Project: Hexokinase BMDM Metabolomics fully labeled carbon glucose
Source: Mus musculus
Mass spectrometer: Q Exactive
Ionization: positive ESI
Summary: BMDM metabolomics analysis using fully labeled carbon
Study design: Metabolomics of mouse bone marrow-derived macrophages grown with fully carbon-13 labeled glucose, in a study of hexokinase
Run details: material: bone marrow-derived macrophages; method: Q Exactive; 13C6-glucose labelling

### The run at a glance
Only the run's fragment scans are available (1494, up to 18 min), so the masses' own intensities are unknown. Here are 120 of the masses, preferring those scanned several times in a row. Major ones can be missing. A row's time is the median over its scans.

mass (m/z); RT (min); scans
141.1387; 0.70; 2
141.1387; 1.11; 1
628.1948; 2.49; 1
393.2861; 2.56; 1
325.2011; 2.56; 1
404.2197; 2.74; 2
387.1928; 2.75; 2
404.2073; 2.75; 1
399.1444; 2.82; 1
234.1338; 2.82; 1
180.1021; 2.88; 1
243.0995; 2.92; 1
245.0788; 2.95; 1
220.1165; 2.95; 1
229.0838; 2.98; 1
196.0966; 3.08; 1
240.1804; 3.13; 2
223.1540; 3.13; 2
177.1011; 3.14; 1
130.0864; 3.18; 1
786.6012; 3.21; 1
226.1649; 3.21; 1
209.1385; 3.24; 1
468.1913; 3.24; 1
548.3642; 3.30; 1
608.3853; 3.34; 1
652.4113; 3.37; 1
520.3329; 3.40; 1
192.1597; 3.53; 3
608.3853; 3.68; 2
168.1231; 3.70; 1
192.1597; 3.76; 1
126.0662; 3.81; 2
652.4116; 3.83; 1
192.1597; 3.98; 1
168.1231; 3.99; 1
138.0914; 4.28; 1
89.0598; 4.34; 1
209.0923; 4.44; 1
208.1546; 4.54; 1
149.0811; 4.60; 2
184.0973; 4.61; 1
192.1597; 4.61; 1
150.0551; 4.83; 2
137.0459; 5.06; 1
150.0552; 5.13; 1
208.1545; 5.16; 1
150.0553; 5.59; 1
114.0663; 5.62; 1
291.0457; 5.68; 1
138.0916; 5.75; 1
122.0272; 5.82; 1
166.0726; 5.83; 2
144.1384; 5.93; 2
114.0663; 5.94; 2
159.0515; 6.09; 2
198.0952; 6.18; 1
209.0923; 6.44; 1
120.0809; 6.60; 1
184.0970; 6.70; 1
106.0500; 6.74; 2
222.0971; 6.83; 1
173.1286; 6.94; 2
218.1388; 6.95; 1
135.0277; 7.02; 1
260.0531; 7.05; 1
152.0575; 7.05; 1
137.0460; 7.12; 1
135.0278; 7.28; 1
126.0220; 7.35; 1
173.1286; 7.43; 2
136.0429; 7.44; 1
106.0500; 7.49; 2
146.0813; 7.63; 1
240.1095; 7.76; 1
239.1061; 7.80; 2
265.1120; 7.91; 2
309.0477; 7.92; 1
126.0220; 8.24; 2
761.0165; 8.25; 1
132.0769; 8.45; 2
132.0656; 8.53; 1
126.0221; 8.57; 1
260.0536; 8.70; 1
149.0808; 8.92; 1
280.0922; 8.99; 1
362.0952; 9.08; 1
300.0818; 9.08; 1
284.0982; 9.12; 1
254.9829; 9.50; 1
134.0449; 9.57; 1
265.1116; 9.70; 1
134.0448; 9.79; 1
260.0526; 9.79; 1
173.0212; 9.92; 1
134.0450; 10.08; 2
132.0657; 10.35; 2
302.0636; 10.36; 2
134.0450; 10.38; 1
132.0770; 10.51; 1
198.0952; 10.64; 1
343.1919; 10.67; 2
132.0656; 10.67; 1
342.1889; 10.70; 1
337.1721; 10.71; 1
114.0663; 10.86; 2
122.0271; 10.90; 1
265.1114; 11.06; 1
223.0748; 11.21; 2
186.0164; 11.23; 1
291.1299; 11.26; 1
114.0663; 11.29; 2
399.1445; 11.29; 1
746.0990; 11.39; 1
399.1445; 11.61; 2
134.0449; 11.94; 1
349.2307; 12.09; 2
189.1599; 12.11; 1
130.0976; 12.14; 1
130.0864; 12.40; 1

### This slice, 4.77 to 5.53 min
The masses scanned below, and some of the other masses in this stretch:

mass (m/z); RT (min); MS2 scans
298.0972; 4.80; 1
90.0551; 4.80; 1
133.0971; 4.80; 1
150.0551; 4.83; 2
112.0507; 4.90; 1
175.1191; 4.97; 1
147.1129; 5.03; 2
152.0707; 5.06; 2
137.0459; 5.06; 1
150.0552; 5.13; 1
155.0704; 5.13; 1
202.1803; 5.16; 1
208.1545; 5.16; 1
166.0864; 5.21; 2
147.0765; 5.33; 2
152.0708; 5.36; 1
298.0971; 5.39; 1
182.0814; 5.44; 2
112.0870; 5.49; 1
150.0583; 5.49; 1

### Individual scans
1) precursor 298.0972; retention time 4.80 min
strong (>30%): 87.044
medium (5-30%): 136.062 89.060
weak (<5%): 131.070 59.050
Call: Tentatively 5'-methylthioadenosine, CSCC1OC(n2cnc3c(N)ncnc32)C(O)C1O or a related isomer (C11H15N5O3S, [M+H]+). Confidence 0.64.
Ranked candidates for C11H15N5O3S [M+H]+:
5'-methylthioadenosine, CSCC1OC(n2cnc3c(N)ncnc32)C(O)C1O 0.38
not listed 0.62
Fragment ions:
87.044 = C4H7O2+
136.062 = C5H6N5+

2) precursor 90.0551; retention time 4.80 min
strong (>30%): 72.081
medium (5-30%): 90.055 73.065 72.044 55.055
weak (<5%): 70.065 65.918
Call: The ion is C3H8NO2+. Some main peaks are unassigned, so the spectrum may be mixed.

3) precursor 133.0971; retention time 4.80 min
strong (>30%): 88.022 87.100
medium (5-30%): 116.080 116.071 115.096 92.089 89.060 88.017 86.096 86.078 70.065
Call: C5H13N2O2+; most likely C5H12N2O2 as [M+H]+. No structure assigned. Some main peaks are unassigned, so the spectrum may be mixed.

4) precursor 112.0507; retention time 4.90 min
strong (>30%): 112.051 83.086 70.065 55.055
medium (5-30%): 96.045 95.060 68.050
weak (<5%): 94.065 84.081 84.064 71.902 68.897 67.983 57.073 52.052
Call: C4H6N3O+; most likely C4H5N3O as [M+H]+. No structure assigned. Some main peaks are unassigned, so the spectrum may be mixed.

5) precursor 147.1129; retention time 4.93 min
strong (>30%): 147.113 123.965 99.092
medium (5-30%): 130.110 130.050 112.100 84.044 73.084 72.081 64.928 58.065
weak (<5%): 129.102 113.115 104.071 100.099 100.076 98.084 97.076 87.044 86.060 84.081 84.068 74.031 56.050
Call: The ion is C6H15N2O2+.

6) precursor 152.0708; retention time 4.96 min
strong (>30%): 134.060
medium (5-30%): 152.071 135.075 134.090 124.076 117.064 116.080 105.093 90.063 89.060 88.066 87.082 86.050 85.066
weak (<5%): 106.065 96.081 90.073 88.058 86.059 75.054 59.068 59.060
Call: The ion is C8H10NO2+. A better scan would help confirm this. Confidence 0.98.
Ranked candidates for C8H11NO3 [M+H-H2O]+:
pyridoxine, Cc1ncc(CO)c(CO)c1O 0.27
not listed 0.73
Fragment ions:
124.076 = C7H10NO+ (CO lost)
134.060 = C8H8NO+ (H2O lost)
152.071 = C8H10NO2+ (precursor)

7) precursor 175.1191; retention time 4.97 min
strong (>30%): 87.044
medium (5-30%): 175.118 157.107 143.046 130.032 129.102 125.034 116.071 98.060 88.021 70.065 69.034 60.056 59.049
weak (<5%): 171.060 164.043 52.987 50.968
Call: C6H15N4O2+; most likely C6H14N4O2 as [M+H]+. No structure assigned. Confidence 0.93.
Ranked candidates for C6H14N4O2 [M+H]+:
Arginine, NC(N)=NCCCC(N)C(=O)O 0.23
not listed 0.77
Fragment ions:
59.049 = C3H7O+
69.034 = C4H5O+
70.065 = C4H8N+
87.044 = C4H7O2+ (C2H8N4 lost)
98.060 = C5H8NO+ (CH7N3O lost)
116.071 = C5H10NO2+ (CH5N3 lost)
175.118 = C6H15N4O2+ (precursor)

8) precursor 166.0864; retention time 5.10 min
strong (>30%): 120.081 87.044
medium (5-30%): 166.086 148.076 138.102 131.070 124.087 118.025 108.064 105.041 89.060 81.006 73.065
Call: Tentatively Phenylalanine, NC(Cc1ccccc1)C(=O)O or a related isomer (C9H11NO2, [M+H]+). Confidence 0.53.
Ranked candidates for C9H11NO2 [M+H]+:
Phenylalanine, NC(Cc1ccccc1)C(=O)O 0.48
phenyl-Alanine, CC(Nc1ccccc1)C(=O)O 0.05
not listed 0.47
Fragment ions:
73.065 = C4H9O+ (C5H3NO lost)
87.044 = C4H7O2+ (C5H5N lost)
120.081 = C8H10N+ (CH2O2 lost)
148.076 = C9H10NO+ (H2O lost)
166.086 = C9H12NO2+ (precursor)

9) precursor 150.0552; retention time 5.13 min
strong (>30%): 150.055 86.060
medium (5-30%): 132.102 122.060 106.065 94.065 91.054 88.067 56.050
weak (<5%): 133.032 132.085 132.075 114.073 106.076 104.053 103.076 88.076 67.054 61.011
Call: The ion is C8H8NO2+.

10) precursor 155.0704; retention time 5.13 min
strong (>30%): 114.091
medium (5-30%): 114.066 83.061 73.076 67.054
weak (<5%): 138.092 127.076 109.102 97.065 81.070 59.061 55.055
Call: Ion formula probably C8H11O3+. The call may need more than this one scan. Some main peaks are unassigned, so the spectrum may be mixed.

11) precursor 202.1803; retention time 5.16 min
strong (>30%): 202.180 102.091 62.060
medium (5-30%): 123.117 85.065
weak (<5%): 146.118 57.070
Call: [M+H]+ of C11H23NO2, probably 4-Hydroxy-1-(2-hydroxyethyl)-2,2,6,6-tetramethylpiperidine, CC1(C)CC(O)CC(C)(C)N1CCO. Confidence 0.78. Likely class: Piperidines.
Ranked candidates for C11H23NO2 [M+H]+:
4-Hydroxy-1-(2-hydroxyethyl)-2,2,6,6-tetramethylpiperidine, CC1(C)CC(O)CC(C)(C)N1CCO 0.78
1-(2-hydroxyethyl)-2,2,5,6-tetramethylpiperidin-4-ol, CC1C(O)CC(C)(C)N(CCO)C1C 0.04
1-(2-hydroxyethyl)-2,2,5,5-tetramethylpiperidin-4-ol, CC1(C)CN(CCO)C(C)(C)CC1O 0.04
not listed 0.14
Fragment ions:
62.060 = C2H8NO+
85.065 = C5H9O+
102.091 = C5H12NO+
123.117 = C9H15+
202.180 = C11H24NO2+ (precursor)

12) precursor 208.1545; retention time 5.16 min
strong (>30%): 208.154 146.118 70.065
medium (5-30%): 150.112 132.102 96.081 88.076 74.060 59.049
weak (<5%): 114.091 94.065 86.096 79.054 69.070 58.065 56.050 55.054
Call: The ion is C9H22NO4+. Confidence 1.00.
Fragment ions:
56.050 = C3H6N+
59.049 = C3H7O+
70.065 = C4H8N+
74.060 = C3H8NO+
79.054 = C6H7+
86.096 = C5H12N+
88.076 = C4H10NO+
96.081 = C6H10N+
114.091 = C6H12NO+
132.102 = C6H14NO2+ (C3H8O2 lost)
146.118 = C7H16NO2+ (C2H6O2 lost)
150.112 = C6H16NO3+ (C3H6O lost)
208.154 = C9H22NO4+ (precursor)

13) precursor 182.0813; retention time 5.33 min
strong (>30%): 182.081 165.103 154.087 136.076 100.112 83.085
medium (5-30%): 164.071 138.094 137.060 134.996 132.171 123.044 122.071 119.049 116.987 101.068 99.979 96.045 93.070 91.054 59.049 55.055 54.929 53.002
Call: The ion is C9H12NO3+. Confidence 1.00.
Ranked candidates for C9H11NO3 [M+H]+:
Tyrosine, NC(Cc1ccc(O)cc1)C(=O)O 0.12
CC12C(=O)N=C(O)C1C1CCC2O1 0.05
not listed 0.83
Fragment ions:
53.002 = C3HO+
55.055 = C4H7+
59.049 = C3H7O+
83.085 = C6H11+ (C3HNO3 lost)
91.054 = C7H7+ (C2H5NO3 lost)
93.070 = C7H9+ (C2H3NO3 lost)
96.045 = C5H6NO+ (C4H6O2 lost)
119.049 = C8H7O+ (CH5NO2 lost)
123.044 = C7H7O2+ (C2H5NO lost)
136.076 = C8H10NO+ (CH2O2 lost)
137.060 = C8H9O2+ (CH3NO lost)
154.087 = C8H12NO2+ (CO lost)
164.071 = C9H10NO2+ (H2O lost)
182.081 = C9H12NO3+ (precursor)

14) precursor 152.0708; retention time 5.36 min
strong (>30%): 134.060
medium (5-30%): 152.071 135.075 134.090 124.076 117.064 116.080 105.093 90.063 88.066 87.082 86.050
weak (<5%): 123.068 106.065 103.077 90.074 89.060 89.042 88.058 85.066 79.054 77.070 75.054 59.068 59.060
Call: C8H10NO2+; most likely C8H9NO2 as [M+H]+. No structure assigned. A better scan would help confirm this. Confidence 0.92.
Fragment ions:
124.076 = C7H10NO+ (CO lost)
134.060 = C8H8NO+ (H2O lost)
152.071 = C8H10NO2+ (precursor)

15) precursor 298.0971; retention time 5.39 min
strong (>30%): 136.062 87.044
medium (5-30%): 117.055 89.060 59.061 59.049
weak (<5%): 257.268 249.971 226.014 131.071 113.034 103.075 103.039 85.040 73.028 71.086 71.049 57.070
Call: Tentatively 5'-methylthioadenosine, CSCC1OC(n2cnc3c(N)ncnc32)C(O)C1O or a related isomer (C11H15N5O3S, [M+H]+). Confidence 0.63.
Ranked candidates for C11H15N5O3S [M+H]+:
5'-methylthioadenosine, CSCC1OC(n2cnc3c(N)ncnc32)C(O)C1O 0.37
not listed 0.63
Fragment ions:
59.049 = C3H7O+
59.061 = C2H7N2+
87.044 = C4H7O2+
117.055 = C5H9O3+
136.062 = C5H6N5+

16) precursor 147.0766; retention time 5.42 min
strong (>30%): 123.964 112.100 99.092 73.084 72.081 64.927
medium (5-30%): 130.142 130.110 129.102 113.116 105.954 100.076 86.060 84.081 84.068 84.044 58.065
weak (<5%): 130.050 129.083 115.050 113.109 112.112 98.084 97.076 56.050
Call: The ion is C5H11N2O3+.

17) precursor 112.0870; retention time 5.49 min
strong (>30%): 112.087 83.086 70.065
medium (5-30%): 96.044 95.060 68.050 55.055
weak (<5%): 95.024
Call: C5H10N3+; most likely C5H9N3 as [M+H]+. No structure assigned. Confidence 0.97.
Ranked candidates for C5H9N3 [M+H]+:
2,5-dihydropyrrole-1-carboximidamide, N=C(N)N1CC=CC1 0.23
5-imino-3,4-dihydro-2H-pyridin-6-amine, N=C1CCCN=C1N 0.13
6-methyl-4,5-dihydropyrimidin-2-amine, CC1=NC(N)=NCC1 0.07
not listed 0.57
Fragment ions:
55.055 = C4H7+ (CH3N3 lost)
68.050 = C4H6N+ (CH4N2 lost)
70.065 = C4H8N+ (CH2N2 lost)
95.060 = C5H7N2+ (NH3 lost)
112.087 = C5H10N3+ (precursor)

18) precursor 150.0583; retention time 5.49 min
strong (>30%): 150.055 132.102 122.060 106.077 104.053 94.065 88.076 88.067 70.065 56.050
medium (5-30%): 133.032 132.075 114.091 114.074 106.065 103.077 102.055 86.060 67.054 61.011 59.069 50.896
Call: The ion is C5H12NO2S+.

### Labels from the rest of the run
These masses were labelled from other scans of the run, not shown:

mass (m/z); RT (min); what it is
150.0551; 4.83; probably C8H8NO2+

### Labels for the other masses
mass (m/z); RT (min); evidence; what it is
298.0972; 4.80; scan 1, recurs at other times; tentatively 5'-methylthioadenosine or an isomer, C11H15N5O3S [M+H]+ (perhaps background, or a peak's tail)
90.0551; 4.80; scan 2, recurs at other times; probably C3H8NO2+ (the spectrum may be mixed) (perhaps background, or a peak's tail)
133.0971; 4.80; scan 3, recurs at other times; probably C5H12N2O2 [M+H]+ (the spectrum may be mixed) (perhaps background, or a peak's tail)
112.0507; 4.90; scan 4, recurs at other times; probably C4H5N3O [M+H]+ (the spectrum may be mixed) (perhaps background, or a peak's tail)
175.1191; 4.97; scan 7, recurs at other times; probably C6H14N4O2 [M+H]+ (perhaps background, or a peak's tail)
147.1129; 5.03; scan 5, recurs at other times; probably C6H15N2O2+ (perhaps background, or a peak's tail)
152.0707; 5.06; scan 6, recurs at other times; probably C8H10NO2+ (perhaps background, or a peak's tail)
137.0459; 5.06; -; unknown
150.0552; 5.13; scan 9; probably C8H8NO2+
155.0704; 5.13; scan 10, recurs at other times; tentatively C8H11O3+ (the spectrum may be mixed) (perhaps background, or a peak's tail)
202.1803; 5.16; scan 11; likely 4-Hydroxy-1-(2-hydroxyethyl)-2,2,6,6-tetramethylpiperidine, C11H23NO2 [M+H]+, usually a lab contaminant
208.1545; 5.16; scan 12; C9H22NO4+
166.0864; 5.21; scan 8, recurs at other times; tentatively Phenylalanine or an isomer, C9H11NO2 [M+H]+ (perhaps background, or a peak's tail)
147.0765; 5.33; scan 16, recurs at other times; probably C5H11N2O3+ (perhaps background, or a peak's tail)
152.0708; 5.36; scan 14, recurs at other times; probably C8H9NO2 [M+H]+ (perhaps background, or a peak's tail)
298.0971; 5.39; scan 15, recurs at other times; tentatively 5'-methylthioadenosine or an isomer, C11H15N5O3S [M+H]+ (perhaps background, or a peak's tail)
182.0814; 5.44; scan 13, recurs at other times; C9H12NO3+ (perhaps background, or a peak's tail)
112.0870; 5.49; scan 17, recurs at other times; probably C5H9N3 [M+H]+ (perhaps background, or a peak's tail)
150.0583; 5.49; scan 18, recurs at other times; probably C5H12NO2S+ (perhaps background, or a peak's tail)